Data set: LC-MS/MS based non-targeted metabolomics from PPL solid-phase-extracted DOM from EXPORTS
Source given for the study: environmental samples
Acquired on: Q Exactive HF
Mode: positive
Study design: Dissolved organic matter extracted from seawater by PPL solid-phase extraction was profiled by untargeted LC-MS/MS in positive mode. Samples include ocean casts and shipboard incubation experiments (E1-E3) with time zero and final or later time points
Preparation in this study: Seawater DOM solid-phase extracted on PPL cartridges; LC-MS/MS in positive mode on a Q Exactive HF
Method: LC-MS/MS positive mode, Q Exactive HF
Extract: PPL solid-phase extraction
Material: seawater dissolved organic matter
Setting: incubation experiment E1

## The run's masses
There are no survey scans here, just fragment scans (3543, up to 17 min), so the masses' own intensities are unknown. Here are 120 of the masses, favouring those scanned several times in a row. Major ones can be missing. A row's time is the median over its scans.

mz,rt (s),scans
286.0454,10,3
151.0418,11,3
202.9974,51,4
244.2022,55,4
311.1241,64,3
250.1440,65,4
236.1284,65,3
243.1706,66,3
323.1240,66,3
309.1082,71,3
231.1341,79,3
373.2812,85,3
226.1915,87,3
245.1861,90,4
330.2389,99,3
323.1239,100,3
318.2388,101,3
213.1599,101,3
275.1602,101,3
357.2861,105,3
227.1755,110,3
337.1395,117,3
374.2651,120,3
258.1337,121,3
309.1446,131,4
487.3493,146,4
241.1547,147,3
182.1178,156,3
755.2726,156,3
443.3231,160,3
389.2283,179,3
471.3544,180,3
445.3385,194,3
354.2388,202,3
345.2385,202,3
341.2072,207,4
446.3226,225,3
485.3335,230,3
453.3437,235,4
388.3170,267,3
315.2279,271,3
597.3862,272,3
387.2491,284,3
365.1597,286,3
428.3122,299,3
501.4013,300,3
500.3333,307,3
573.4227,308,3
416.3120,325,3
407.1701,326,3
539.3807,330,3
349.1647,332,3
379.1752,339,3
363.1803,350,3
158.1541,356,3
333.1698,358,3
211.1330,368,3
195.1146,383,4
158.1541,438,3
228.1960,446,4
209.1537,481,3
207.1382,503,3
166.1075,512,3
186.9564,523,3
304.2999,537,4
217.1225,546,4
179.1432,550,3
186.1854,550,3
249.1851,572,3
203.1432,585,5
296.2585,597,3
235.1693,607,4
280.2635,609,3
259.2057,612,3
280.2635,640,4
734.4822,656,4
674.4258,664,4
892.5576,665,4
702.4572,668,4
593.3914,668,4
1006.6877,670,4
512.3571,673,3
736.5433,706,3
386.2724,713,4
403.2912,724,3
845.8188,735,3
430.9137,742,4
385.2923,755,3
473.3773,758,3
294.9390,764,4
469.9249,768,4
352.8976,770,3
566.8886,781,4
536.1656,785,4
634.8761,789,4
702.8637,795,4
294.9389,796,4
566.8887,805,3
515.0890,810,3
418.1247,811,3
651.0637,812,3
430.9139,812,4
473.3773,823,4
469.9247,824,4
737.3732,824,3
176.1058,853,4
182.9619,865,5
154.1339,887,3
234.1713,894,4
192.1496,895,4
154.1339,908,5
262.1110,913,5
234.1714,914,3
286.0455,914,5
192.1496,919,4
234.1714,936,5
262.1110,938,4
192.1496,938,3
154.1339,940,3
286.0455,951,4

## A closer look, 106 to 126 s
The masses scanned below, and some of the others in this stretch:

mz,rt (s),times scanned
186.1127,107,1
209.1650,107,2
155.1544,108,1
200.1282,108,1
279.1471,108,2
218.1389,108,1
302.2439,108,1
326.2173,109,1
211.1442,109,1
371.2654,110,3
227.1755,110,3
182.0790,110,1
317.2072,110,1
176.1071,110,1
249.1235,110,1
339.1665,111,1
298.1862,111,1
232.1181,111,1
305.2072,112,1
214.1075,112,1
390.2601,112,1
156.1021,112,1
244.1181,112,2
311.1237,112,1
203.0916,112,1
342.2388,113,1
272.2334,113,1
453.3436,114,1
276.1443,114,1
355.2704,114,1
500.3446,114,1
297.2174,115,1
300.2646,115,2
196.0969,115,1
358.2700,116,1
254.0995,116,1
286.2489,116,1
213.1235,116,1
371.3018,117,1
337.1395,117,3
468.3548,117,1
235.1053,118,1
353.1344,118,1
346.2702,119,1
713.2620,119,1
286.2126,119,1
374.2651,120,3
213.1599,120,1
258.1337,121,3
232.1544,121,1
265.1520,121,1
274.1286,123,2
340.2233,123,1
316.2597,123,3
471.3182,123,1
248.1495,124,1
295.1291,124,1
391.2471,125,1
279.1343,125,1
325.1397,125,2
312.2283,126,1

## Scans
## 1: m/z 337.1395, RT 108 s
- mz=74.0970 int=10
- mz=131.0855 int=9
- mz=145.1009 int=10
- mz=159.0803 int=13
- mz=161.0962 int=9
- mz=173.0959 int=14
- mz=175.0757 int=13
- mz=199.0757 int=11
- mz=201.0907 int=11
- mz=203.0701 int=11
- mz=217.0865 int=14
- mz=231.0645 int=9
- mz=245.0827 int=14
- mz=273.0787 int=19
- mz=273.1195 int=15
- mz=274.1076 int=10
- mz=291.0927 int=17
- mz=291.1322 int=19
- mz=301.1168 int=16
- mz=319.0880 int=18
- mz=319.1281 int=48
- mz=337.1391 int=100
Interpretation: Ion C16H21N2O6+, likely [M+H]+ of C16H20N2O6; structure open. A better scan would help confirm this.
Annotated peaks:
  m/z 74.0970 C4H12N+
  m/z 131.0855 C10H11+
  m/z 145.1009 C11H13+ (loss of C5H8N2O6)
  m/z 159.0803 C11H11O+ (loss of C5H10N2O5)
  m/z 161.0962 C11H13O+ (loss of C5H8N2O5)
  m/z 173.0959 C12H13O+ (loss of C4H8N2O5)
  m/z 175.0757 C11H11O2+ (loss of C5H10N2O4)
  m/z 199.0757 C13H11O2+ (loss of C3H10N2O4)
  m/z 203.0701 C12H11O3+ (loss of C4H10N2O3)
  m/z 217.0865 C13H13O3+ (loss of C3H8N2O3)
  m/z 274.1076 C15H16NO4+ (loss of CH5NO2)
  m/z 337.1391 precursor

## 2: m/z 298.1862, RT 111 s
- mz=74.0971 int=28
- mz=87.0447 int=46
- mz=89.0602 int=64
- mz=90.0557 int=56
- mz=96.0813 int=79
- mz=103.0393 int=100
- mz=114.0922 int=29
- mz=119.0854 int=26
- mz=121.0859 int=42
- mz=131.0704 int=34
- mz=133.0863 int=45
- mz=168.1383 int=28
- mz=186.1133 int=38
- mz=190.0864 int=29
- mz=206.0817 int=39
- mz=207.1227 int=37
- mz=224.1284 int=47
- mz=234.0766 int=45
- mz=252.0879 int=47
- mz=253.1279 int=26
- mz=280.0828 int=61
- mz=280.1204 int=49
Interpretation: Ion formula probably C12H28NO7+.
Annotated peaks:
  m/z 87.0447 C4H7O2+
  m/z 89.0602 C4H9O2+
  m/z 103.0393 C4H7O3+
  m/z 119.0854 C9H11+
  m/z 121.0859 C5H13O3+ (loss of C7H15NO4)
  m/z 131.0704 C6H11O3+
  m/z 133.0863 C6H13O3+ (loss of C6H15NO4)
  m/z 168.1383 C10H18NO+
  m/z 186.1133 C9H16NO3+
  m/z 207.1227 C9H19O5+ (loss of C3H9NO2)

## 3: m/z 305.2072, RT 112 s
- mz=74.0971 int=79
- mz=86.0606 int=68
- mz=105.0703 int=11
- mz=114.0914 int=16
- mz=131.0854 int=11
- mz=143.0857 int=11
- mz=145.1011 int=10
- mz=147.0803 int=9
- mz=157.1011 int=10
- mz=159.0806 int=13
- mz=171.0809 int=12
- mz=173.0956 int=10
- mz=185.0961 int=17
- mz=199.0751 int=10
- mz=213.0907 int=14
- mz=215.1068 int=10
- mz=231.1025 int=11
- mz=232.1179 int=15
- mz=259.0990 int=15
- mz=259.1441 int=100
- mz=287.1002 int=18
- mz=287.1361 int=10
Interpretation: Small ions: 114.0914 C6H12NO+, 105.0703 C8H9+, 86.0606 C4H8NO+, 74.0971 C4H12N+.

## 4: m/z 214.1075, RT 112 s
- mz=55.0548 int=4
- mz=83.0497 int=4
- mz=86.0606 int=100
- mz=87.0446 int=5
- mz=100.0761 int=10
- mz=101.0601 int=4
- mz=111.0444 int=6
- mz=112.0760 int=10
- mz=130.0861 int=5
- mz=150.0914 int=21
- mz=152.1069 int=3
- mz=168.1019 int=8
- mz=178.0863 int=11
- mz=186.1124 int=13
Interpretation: Ion formula C10H16NO4+; adduct and structure open.
Annotated peaks:
  m/z 83.0497 C5H7O+ (loss of C5H9NO3)
  m/z 86.0606 C4H8NO+ (loss of C6H8O3)
  m/z 87.0446 C4H7O2+ (loss of C6H9NO2)
  m/z 100.0761 C5H10NO+ (loss of C5H6O3)
  m/z 111.0444 C6H7O2+ (loss of C4H9NO2)
  m/z 112.0760 C6H10NO+ (loss of C4H6O3)
  m/z 130.0861 C6H12NO2+ (loss of C4H4O2)
  m/z 150.0914 C9H12NO+ (loss of CH2O2 + H2O)
  m/z 168.1019 C9H14NO2+ (loss of CH2O2)
  m/z 178.0863 C10H12NO2+ (loss of 2 H2O)
  m/z 186.1124 C9H16NO3+ (loss of CO)

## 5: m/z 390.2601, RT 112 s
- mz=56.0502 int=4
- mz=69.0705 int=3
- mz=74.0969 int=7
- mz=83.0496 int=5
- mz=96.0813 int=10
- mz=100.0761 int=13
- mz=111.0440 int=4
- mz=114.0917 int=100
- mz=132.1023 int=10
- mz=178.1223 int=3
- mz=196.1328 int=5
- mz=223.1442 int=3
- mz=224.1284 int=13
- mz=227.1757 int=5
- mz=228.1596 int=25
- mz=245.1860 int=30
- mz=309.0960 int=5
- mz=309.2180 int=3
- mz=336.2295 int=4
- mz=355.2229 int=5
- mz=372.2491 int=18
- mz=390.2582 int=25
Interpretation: Ion formula probably C18H36N3O6+.
Annotated peaks:
  m/z 56.0502 C3H6N+
  m/z 74.0969 C4H12N+
  m/z 83.0496 C5H7O+
  m/z 96.0813 C6H10N+
  m/z 100.0761 C5H10NO+
  m/z 114.0917 C6H12NO+
  m/z 132.1023 C6H14NO2+
  m/z 227.1757 C12H23N2O2+ (loss of C6H13NO4)
  m/z 228.1596 C12H22NO3+ (loss of C6H14N2O3)
  m/z 245.1860 C12H25N2O3+ (loss of C6H11NO3)
  m/z 336.2295 C18H30N3O3+ (loss of 3 H2O)
  m/z 390.2582 precursor

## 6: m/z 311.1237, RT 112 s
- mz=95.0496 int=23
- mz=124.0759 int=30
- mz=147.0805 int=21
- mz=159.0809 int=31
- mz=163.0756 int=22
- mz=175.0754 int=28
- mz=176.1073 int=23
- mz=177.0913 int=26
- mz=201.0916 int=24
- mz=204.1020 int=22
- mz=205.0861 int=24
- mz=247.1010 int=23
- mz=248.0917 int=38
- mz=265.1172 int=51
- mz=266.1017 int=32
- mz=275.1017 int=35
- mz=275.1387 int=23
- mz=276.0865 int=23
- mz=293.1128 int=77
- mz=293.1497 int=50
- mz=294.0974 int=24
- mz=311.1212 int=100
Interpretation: Precursor loses NH3 to 294.0974, H2O + NH3 to 276.0865. Small ions: 147.0805 C10H11O+, 124.0759 C7H10NO+, 95.0496 C6H7O+.

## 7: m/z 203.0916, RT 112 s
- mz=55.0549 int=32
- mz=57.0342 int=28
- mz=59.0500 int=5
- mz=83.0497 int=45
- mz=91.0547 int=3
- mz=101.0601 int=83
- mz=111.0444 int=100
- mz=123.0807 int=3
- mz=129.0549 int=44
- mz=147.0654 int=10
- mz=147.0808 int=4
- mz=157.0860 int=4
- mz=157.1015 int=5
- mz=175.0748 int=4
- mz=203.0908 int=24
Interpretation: Ion formula C9H15O5+; adduct and structure open.
Annotated peaks:
  m/z 55.0549 C4H7+ (loss of C5H8O5)
  m/z 57.0342 C3H5O+ (loss of C6H10O4)
  m/z 59.0500 C3H7O+ (loss of C6H8O4)
  m/z 83.0497 C5H7O+ (loss of C4H8O4)
  m/z 101.0601 C5H9O2+ (loss of C4H6O3)
  m/z 111.0444 C6H7O2+ (loss of C3H8O3)
  m/z 129.0549 C6H9O3+ (loss of C3H6O2)
  m/z 147.0654 C6H11O4+ (loss of C3H4O)
  m/z 203.0908 precursor

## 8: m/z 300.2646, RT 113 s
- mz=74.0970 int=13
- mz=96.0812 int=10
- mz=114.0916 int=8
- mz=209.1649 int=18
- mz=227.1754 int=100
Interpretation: Ion formula probably C16H34N3O2+.
Annotated peaks:
  m/z 74.0970 C4H12N+
  m/z 96.0812 C6H10N+
  m/z 114.0916 C6H12NO+ (loss of C10H22N2O)
  m/z 227.1754 C12H23N2O2+ (loss of C4H11N)

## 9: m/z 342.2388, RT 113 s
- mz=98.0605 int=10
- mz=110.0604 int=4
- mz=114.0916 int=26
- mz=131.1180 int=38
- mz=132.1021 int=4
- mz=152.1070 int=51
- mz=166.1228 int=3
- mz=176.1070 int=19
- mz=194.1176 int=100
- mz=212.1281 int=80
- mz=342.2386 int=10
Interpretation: Ion C17H32N3O4+, likely [M+H]+ of C17H31N3O4; structure open.
Annotated peaks:
  m/z 98.0605 C5H8NO+
  m/z 114.0916 C6H12NO+
  m/z 131.1180 C6H15N2O+
  m/z 132.1021 C6H14NO2+
  m/z 152.1070 C9H14NO+ (loss of C8H18N2O3)
  m/z 176.1070 C11H14NO+
  m/z 194.1176 C11H16NO2+ (loss of C6H16N2O2)
  m/z 212.1281 C11H18NO3+ (loss of C6H14N2O)
  m/z 342.2386 precursor

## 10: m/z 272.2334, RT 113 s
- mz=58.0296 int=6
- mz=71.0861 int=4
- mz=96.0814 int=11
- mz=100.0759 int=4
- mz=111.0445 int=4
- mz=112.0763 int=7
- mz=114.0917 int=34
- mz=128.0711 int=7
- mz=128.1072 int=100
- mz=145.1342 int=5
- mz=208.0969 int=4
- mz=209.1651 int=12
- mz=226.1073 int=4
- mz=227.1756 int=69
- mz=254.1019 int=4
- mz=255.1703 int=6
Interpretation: Ion formula probably C14H30N3O2+. This spectrum alone may not be enough to confirm it.
Annotated peaks:
  m/z 58.0296 C2H4NO+
  m/z 96.0814 C6H10N+ (loss of C8H20N2O2)
  m/z 100.0759 C5H10NO+ (loss of C9H20N2O)
  m/z 112.0763 C6H10NO+ (loss of C8H20N2O)
  m/z 114.0917 C6H12NO+ (loss of C8H18N2O)
  m/z 128.0711 C6H10NO2+ (loss of C8H20N2)
  m/z 128.1072 C7H14NO+ (loss of C7H16N2O)
  m/z 145.1342 C7H17N2O+ (loss of C7H13NO)
  m/z 209.1651 C12H21N2O+
  m/z 227.1756 C12H23N2O2+ (loss of C2H7N)

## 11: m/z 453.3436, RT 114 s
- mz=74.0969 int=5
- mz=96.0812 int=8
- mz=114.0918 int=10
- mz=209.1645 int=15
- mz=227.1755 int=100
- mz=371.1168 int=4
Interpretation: Ion formula probably C24H45N4O4+.
Annotated peaks:
  m/z 74.0969 C4H12N+
  m/z 96.0812 C6H10N+
  m/z 114.0918 C6H12NO+
  m/z 227.1755 C12H23N2O2+

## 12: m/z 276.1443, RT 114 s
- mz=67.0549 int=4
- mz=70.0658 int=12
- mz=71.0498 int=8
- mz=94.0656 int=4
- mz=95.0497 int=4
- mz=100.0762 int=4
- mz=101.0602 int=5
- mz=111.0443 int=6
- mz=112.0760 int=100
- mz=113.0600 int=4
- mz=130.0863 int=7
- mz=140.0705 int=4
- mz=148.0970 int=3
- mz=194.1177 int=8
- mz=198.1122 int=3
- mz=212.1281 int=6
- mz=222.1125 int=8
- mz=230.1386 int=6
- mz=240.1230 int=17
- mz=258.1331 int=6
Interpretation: Ion C12H22NO6+, likely [M+H]+ of C12H21NO6; structure open.
Annotated peaks:
  m/z 67.0549 C5H7+
  m/z 70.0658 C4H8N+
  m/z 71.0498 C4H7O+
  m/z 101.0602 C5H9O2+ (loss of C7H13NO4)
  m/z 111.0443 C6H7O2+ (loss of C6H15NO4)
  m/z 112.0760 C6H10NO+ (loss of C6H12O5)
  m/z 130.0863 C6H12NO2+ (loss of C6H10O4)
  m/z 140.0705 C7H10NO2+ (loss of C5H12O4)
  m/z 194.1177 C11H16NO2+
  m/z 212.1281 C11H18NO3+ (loss of CH2O2 + H2O)
  m/z 222.1125 C12H16NO3+ (loss of 3 H2O)
  m/z 230.1386 C11H20NO4+ (loss of CH2O2)
  m/z 240.1230 C12H18NO4+ (loss of 2 H2O)

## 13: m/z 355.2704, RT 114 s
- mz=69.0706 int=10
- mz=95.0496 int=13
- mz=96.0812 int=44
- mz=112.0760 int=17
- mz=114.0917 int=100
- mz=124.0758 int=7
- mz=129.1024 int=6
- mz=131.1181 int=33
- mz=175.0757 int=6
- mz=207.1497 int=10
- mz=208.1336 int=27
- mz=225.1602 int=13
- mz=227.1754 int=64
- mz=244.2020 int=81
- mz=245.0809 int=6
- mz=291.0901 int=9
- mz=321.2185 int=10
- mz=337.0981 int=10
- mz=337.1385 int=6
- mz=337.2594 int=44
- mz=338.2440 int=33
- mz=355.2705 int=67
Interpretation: Ion C18H35N4O3+, likely [M+H]+ of C18H34N4O3; structure open.
Annotated peaks:
  m/z 69.0706 C5H9+
  m/z 95.0496 C6H7O+
  m/z 96.0812 C6H10N+
  m/z 112.0760 C6H10NO+
  m/z 114.0917 C6H12NO+
  m/z 124.0758 C7H10NO+
  m/z 129.1024 C6H13N2O+
  m/z 131.1181 C6H15N2O+
  m/z 175.0757 C11H11O2+
  m/z 207.1497 C12H19N2O+ (loss of C6H16N2O2)
  m/z 208.1336 C12H18NO2+ (loss of C6H17N3O)
  m/z 225.1602 C12H21N2O2+ (loss of C6H14N2O)
  m/z 227.1754 C12H23N2O2+ (loss of C6H12N2O)
  m/z 244.2020 C12H26N3O2+ (loss of C6H9NO)
  m/z 355.2705 precursor

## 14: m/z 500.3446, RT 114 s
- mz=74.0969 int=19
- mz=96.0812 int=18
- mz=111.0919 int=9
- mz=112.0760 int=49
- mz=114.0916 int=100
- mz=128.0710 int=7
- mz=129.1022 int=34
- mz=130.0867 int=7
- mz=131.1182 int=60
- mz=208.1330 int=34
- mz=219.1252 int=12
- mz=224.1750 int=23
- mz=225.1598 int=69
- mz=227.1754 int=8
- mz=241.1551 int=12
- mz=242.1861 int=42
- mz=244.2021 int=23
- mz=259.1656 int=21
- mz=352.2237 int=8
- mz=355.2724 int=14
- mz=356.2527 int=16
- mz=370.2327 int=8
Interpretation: Small ions: 131.1182 C6H15N2O+, 130.0867 C6H12NO2+, 128.0710 C6H10NO2+, 114.0916 C6H12NO+, 112.0760 C6H10NO+, 111.0919 C6H11N2+, 96.0812 C6H10N+, 74.0969 C4H12N+.

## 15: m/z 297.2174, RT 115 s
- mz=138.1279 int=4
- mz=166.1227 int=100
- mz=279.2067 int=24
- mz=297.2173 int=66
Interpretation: Ion formula C16H29N2O3+; adduct and structure open.
Annotated peaks:
  m/z 138.1279 C9H16N+ (loss of C7H13NO3)
  m/z 166.1227 C10H16NO+ (loss of C6H13NO2)
  m/z 297.2173 precursor

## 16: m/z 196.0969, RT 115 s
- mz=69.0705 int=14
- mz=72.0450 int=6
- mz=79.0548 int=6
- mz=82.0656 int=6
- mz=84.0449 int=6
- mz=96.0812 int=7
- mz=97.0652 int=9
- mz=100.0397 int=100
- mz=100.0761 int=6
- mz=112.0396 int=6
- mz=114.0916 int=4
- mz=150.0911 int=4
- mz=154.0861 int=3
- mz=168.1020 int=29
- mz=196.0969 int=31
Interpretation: Ion formula C10H14NO3+; adduct and structure open.
Annotated peaks:
  m/z 69.0705 C5H9+ (loss of C5H5NO3)
  m/z 72.0450 C3H6NO+ (loss of C7H8O2)
  m/z 79.0548 C6H7+ (loss of C4H7NO3)
  m/z 82.0656 C5H8N+ (loss of C5H6O3)
  m/z 84.0449 C4H6NO+ (loss of C6H8O2)
  m/z 96.0812 C6H10N+ (loss of C4H4O3)
  m/z 97.0652 C6H9O+ (loss of C4H5NO2)
  m/z 100.0397 C4H6NO2+ (loss of C6H8O)
  m/z 100.0761 C5H10NO+ (loss of C5H4O2)
  m/z 112.0396 C5H6NO2+ (loss of C5H8O)
  m/z 168.1020 C9H14NO2+ (loss of CO)
  m/z 196.0969 precursor

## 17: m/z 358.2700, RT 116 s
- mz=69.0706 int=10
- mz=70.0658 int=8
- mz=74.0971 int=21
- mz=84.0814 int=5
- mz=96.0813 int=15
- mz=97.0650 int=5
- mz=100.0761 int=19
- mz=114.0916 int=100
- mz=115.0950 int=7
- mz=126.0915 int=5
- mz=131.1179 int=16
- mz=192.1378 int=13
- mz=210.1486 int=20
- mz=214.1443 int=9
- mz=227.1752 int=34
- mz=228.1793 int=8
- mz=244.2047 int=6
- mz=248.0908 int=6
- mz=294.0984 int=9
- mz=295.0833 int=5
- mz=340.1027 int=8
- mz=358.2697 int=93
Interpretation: Ion C18H36N3O4+, likely [M+H]+ of C18H35N3O4; structure open.
Chance of each structure for C18H35N3O4 [M+H]+:
  6-[6-(6-aminohexanoylamino)hexanoylamino]hexanoic acid, NCCCCCC(=O)NCCCCCC(=O)NCCCCCC(=O)O 0.10
  other 0.90
Annotated peaks:
  m/z 69.0706 C5H9+
  m/z 70.0658 C4H8N+
  m/z 74.0971 C4H12N+
  m/z 84.0814 C5H10N+
  m/z 96.0813 C6H10N+
  m/z 97.0650 C6H9O+
  m/z 100.0761 C5H10NO+
  m/z 114.0916 C6H12NO+
  m/z 126.0915 C7H12NO+
  m/z 131.1179 C6H15N2O+
  m/z 214.1443 C11H20NO3+ (loss of C7H16N2O)
  m/z 227.1752 C12H23N2O2+ (loss of C6H13NO2)
  m/z 358.2697 precursor

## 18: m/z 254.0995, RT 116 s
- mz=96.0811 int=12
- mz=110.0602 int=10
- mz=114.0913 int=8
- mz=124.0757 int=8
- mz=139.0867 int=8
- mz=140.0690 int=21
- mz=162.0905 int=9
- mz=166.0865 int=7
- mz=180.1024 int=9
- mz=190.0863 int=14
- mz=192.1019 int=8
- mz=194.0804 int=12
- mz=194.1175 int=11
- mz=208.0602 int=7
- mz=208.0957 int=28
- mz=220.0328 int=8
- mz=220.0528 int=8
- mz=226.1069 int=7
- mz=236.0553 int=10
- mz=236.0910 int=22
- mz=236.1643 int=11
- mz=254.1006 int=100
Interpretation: Ion C10H17NNaO5+, likely [M+Na]+ of C10H17NO5; structure open. Another ion of the same compound would help confirm this.
Annotated peaks:
  m/z 96.0811 C6H10N+ (loss of C4H7NaO5)
  m/z 110.0602 C6H8NO+ (loss of C4H9NaO4)
  m/z 114.0913 C6H12NO+ (loss of C4H5NaO4)
  m/z 124.0757 C7H10NO+ (loss of C3H7NaO4)
  m/z 140.0690 C5H11NNaO2+ (loss of C5H6O3)
  m/z 162.0905 C8H13NNaO+ (loss of C2H4O4)
  m/z 166.0865 C9H12NO2+
  m/z 180.1024 C10H14NO2+
  m/z 194.0804 C8H13NNaO3+ (loss of C2H4O2)
  m/z 208.0957 C9H15NNaO3+ (loss of CH2O2)
  m/z 236.0910 C10H15NNaO4+ (loss of H2O)
  m/z 254.1006 precursor

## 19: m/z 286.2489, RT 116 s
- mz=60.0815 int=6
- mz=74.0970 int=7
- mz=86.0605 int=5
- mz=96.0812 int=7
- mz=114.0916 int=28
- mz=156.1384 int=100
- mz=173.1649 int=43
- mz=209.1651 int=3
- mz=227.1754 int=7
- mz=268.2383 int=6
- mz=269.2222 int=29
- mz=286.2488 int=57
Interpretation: Ion C15H32N3O2+, likely [M+H]+ of C15H31N3O2; structure open.
Annotated peaks:
  m/z 60.0815 C3H10N+
  m/z 74.0970 C4H12N+
  m/z 86.0605 C4H8NO+
  m/z 96.0812 C6H10N+ (loss of C9H22N2O2)
  m/z 114.0916 C6H12NO+ (loss of C9H20N2O)
  m/z 156.1384 C9H18NO+ (loss of C6H14N2O)
  m/z 173.1649 C9H21N2O+ (loss of C6H11NO)
  m/z 227.1754 C12H23N2O2+ (loss of C3H9N)
  m/z 268.2383 C15H30N3O+ (loss of H2O)
  m/z 286.2488 precursor

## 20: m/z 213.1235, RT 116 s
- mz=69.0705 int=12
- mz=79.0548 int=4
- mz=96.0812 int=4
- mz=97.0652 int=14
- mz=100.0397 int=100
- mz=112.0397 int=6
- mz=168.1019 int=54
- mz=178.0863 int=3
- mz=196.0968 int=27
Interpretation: Ion C10H17N2O3+, likely [M+H]+ of C10H16N2O3; structure open.
Annotated peaks:
  m/z 69.0705 C5H9+ (loss of C5H8N2O3)
  m/z 79.0548 C6H7+ (loss of C4H10N2O3)
  m/z 97.0652 C6H9O+ (loss of C4H8N2O2)
  m/z 100.0397 C4H6NO2+ (loss of C6H11NO)
  m/z 112.0397 C5H6NO2+ (loss of C5H11NO)
  m/z 168.1019 C9H14NO2+ (loss of CH3NO)
  m/z 196.0968 C10H14NO3+ (loss of NH3)

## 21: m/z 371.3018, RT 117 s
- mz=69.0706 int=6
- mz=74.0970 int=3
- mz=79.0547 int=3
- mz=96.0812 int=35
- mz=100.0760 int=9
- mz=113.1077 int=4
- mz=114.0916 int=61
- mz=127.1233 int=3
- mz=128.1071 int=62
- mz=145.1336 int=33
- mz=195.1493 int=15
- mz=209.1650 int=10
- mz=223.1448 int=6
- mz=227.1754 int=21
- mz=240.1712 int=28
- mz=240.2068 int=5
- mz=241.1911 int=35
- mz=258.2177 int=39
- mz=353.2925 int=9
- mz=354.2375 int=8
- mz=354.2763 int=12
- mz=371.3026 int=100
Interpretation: Ion C19H39N4O3+, likely [M+H]+ of C19H38N4O3; structure open. Class: Carboxylic acids and derivatives.
Annotated peaks:
  m/z 69.0706 C5H9+
  m/z 74.0970 C4H12N+
  m/z 79.0547 C6H7+
  m/z 96.0812 C6H10N+
  m/z 100.0760 C5H10NO+
  m/z 113.1077 C6H13N2+
  m/z 114.0916 C6H12NO+
  m/z 127.1233 C7H15N2+
  m/z 128.1071 C7H14NO+
  m/z 145.1336 C7H17N2O+
  m/z 195.1493 C11H19N2O+ (loss of C8H20N2O2)
  m/z 209.1650 C12H21N2O+ (loss of C7H18N2O2)
  m/z 227.1754 C12H23N2O2+ (loss of C7H16N2O)
  m/z 240.1712 C12H22N3O2+ (loss of C7H17NO)
  m/z 241.1911 C13H25N2O2+ (loss of C6H14N2O)
  m/z 258.2177 C13H28N3O2+ (loss of C6H11NO)
  m/z 353.2925 C19H37N4O2+ (loss of H2O)
  m/z 354.2763 C19H36N3O3+ (loss of NH3)
  m/z 371.3026 precursor

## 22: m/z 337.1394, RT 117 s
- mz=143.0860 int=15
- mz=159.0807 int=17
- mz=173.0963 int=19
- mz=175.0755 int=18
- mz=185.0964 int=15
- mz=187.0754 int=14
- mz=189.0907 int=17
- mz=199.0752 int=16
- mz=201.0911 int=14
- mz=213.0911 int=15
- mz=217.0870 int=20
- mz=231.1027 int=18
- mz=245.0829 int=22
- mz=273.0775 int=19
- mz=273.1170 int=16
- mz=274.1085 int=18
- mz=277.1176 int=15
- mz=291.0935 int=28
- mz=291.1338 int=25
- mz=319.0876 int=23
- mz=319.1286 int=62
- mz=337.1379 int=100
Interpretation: Precursor loses CH2O2 to 291.1338. Small ions: 173.0963 C12H13O+, 159.0807 C11H11O+, 143.0860 C11H11+.

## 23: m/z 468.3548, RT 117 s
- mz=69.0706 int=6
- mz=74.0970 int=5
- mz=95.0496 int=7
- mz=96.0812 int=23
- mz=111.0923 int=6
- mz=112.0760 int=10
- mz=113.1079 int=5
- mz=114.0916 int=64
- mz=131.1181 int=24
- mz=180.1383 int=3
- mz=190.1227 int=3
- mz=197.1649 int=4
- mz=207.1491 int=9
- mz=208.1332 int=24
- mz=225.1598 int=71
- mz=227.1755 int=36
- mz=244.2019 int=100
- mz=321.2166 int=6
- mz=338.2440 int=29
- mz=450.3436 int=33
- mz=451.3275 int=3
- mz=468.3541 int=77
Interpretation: Ion formula C24H46N5O4+; adduct and structure open.
Annotated peaks:
  m/z 69.0706 C5H9+
  m/z 74.0970 C4H12N+
  m/z 95.0496 C6H7O+
  m/z 96.0812 C6H10N+
  m/z 111.0923 C6H11N2+
  m/z 112.0760 C6H10NO+
  m/z 113.1079 C6H13N2+
  m/z 114.0916 C6H12NO+
  m/z 131.1181 C6H15N2O+
  m/z 197.1649 C11H21N2O+
  m/z 207.1491 C12H19N2O+
  m/z 208.1332 C12H18NO2+
  m/z 225.1598 C12H21N2O2+
  m/z 227.1755 C12H23N2O2+
  m/z 244.2019 C12H26N3O2+
  m/z 468.3541 precursor

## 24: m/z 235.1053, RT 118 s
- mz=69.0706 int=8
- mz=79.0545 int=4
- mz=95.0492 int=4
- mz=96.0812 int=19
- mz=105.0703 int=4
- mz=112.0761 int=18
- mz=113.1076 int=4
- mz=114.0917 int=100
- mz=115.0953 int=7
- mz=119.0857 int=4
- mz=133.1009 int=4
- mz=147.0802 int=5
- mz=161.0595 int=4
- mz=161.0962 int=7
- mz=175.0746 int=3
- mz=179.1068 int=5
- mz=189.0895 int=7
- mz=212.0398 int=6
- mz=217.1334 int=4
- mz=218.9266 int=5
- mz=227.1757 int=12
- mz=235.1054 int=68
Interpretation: Elutes with scan 20, and together they fit one molecule, C10H16N2O3, as [M+H]+ there and [M+Na]+ here. So this ion is probably C10H16N2NaO3+.
Annotated peaks:
  m/z 69.0706 C5H9+ (loss of C5H7N2NaO3)
  m/z 96.0812 C6H10N+ (loss of C4H6NNaO3)
  m/z 112.0761 C6H10NO+ (loss of C4H6NNaO2)
  m/z 114.0917 C6H12NO+ (loss of C4H4NNaO2)
  m/z 147.0802 C10H11O+
  m/z 235.1054 precursor

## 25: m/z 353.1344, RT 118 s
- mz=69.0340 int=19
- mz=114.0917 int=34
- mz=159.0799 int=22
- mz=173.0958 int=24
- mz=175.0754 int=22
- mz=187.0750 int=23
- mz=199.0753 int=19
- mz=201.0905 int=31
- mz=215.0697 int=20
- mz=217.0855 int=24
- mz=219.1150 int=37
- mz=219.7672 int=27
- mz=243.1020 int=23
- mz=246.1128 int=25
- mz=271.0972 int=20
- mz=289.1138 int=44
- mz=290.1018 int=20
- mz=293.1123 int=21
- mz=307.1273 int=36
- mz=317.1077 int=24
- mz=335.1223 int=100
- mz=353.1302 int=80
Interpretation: Small ions: 114.0917 C6H12NO+, 69.0340 C4H5O+.

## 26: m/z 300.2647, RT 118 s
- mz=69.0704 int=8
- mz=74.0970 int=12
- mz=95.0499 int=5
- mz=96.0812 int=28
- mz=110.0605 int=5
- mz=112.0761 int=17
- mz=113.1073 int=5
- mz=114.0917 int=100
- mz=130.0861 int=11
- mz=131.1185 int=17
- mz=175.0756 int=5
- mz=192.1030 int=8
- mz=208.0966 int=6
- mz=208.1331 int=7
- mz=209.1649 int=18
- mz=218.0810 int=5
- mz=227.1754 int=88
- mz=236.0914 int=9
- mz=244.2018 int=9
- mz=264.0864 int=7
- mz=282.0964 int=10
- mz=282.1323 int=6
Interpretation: Small ions: 131.1185 C6H15N2O+, 114.0917 C6H12NO+, 113.1073 C6H13N2+, 112.0761 C6H10NO+, 96.0812 C6H10N+, 74.0970 C4H12N+, 69.0704 C5H9+.

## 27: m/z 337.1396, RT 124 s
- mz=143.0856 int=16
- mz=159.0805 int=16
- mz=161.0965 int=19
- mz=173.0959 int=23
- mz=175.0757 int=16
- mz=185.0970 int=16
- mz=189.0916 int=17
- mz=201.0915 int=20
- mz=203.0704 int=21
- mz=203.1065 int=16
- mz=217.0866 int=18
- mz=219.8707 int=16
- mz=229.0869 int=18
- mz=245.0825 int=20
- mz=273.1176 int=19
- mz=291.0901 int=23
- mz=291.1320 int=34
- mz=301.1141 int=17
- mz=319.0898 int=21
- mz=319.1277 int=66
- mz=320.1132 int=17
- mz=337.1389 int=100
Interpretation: Ion C16H21N2O6+, likely [M+H]+ of C16H20N2O6; structure open. A better scan would help confirm this.
Annotated peaks:
  m/z 143.0856 C11H11+ (loss of C5H10N2O6)
  m/z 159.0805 C11H11O+ (loss of C5H10N2O5)
  m/z 161.0965 C11H13O+ (loss of C5H8N2O5)
  m/z 173.0959 C12H13O+ (loss of C4H8N2O5)
  m/z 175.0757 C11H11O2+ (loss of C5H10N2O4)
  m/z 185.0970 C13H13O+ (loss of C3H8N2O5)
  m/z 189.0916 C12H13O2+ (loss of C4H8N2O4)
  m/z 201.0915 C13H13O2+ (loss of C3H8N2O4)
  m/z 203.0704 C12H11O3+ (loss of C4H10N2O3)
  m/z 203.1065 C13H15O2+ (loss of C3H6N2O4)
  m/z 217.0866 C13H13O3+ (loss of C3H8N2O3)
  m/z 229.0869 C14H13O3+ (loss of C2H8N2O3)
  m/z 245.0825 C14H13O4+ (loss of C2H8N2O2)
  m/z 320.1132 C16H18NO6+ (loss of NH3)
  m/z 337.1389 precursor

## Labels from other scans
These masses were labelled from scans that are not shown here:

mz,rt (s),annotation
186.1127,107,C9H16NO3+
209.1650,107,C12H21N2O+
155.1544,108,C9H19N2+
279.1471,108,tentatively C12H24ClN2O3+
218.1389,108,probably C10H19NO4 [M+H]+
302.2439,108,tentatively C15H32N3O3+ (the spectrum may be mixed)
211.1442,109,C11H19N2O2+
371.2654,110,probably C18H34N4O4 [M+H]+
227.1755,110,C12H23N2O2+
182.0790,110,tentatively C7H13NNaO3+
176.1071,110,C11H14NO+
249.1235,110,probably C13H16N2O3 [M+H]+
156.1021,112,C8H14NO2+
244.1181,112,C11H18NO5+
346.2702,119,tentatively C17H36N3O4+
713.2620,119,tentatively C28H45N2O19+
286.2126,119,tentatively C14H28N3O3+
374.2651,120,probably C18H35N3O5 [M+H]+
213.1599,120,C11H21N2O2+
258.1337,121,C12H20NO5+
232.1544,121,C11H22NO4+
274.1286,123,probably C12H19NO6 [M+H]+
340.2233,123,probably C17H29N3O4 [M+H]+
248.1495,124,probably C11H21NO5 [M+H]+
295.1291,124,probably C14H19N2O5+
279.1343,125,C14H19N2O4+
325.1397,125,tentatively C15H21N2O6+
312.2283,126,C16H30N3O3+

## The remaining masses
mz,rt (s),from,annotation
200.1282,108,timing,probably [M+H-H2O]+ of the molecule that gives 218.1389 (C10H19NO4)
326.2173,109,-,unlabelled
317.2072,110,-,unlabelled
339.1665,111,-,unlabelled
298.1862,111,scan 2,tentatively C12H28NO7+
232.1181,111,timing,probably [M+H]+ of the molecule that gives 254.0995 (C10H17NO5)
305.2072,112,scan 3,unlabelled
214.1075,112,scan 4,C10H16NO4+
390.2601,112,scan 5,tentatively C18H36N3O6+
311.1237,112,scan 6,unlabelled
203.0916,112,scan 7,C9H15O5+
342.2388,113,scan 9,probably C17H31N3O4 [M+H]+
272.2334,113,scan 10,tentatively C14H30N3O2+
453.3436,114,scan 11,tentatively C24H45N4O4+
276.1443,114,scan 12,probably C12H21NO6 [M+H]+
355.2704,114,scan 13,probably C18H34N4O3 [M+H]+
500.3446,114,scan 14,unlabelled
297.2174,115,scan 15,C16H29N2O3+
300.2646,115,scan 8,tentatively C16H34N3O2+
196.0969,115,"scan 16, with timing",probably [M+H-NH3]+ of the molecule that gives 213.1235 (C10H16N2O3)
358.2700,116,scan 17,probably C18H35N3O4 [M+H]+
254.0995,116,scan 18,probably C10H17NO5 [M+Na]+
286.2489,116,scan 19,probably C15H31N3O2 [M+H]+
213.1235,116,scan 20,probably C10H16N2O3 [M+H]+
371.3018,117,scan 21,probably C19H38N4O3 [M+H]+
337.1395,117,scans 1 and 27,probably C16H20N2O6 [M+H]+
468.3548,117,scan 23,C24H46N5O4+
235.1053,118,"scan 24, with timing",probably [M+Na]+ of the molecule that gives 213.1235 (C10H16N2O3)
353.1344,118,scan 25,unlabelled
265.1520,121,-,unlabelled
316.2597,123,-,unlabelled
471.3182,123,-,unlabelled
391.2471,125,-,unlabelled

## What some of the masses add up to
- At 108 s, 2 masses probably come from one molecule, C10H19NO4: 218.1389 [M+H]+ and 200.1282 [M+H-H2O]+.
- At 116 s, 2 masses probably come from one molecule, C10H17NO5: 254.0995 [M+Na]+ and 232.1181 [M+H]+.
- At 116 s, 3 masses probably come from one molecule, C10H16N2O3: 213.1235 [M+H]+, 235.1053 [M+Na]+ and 196.0969 [M+H-NH3]+.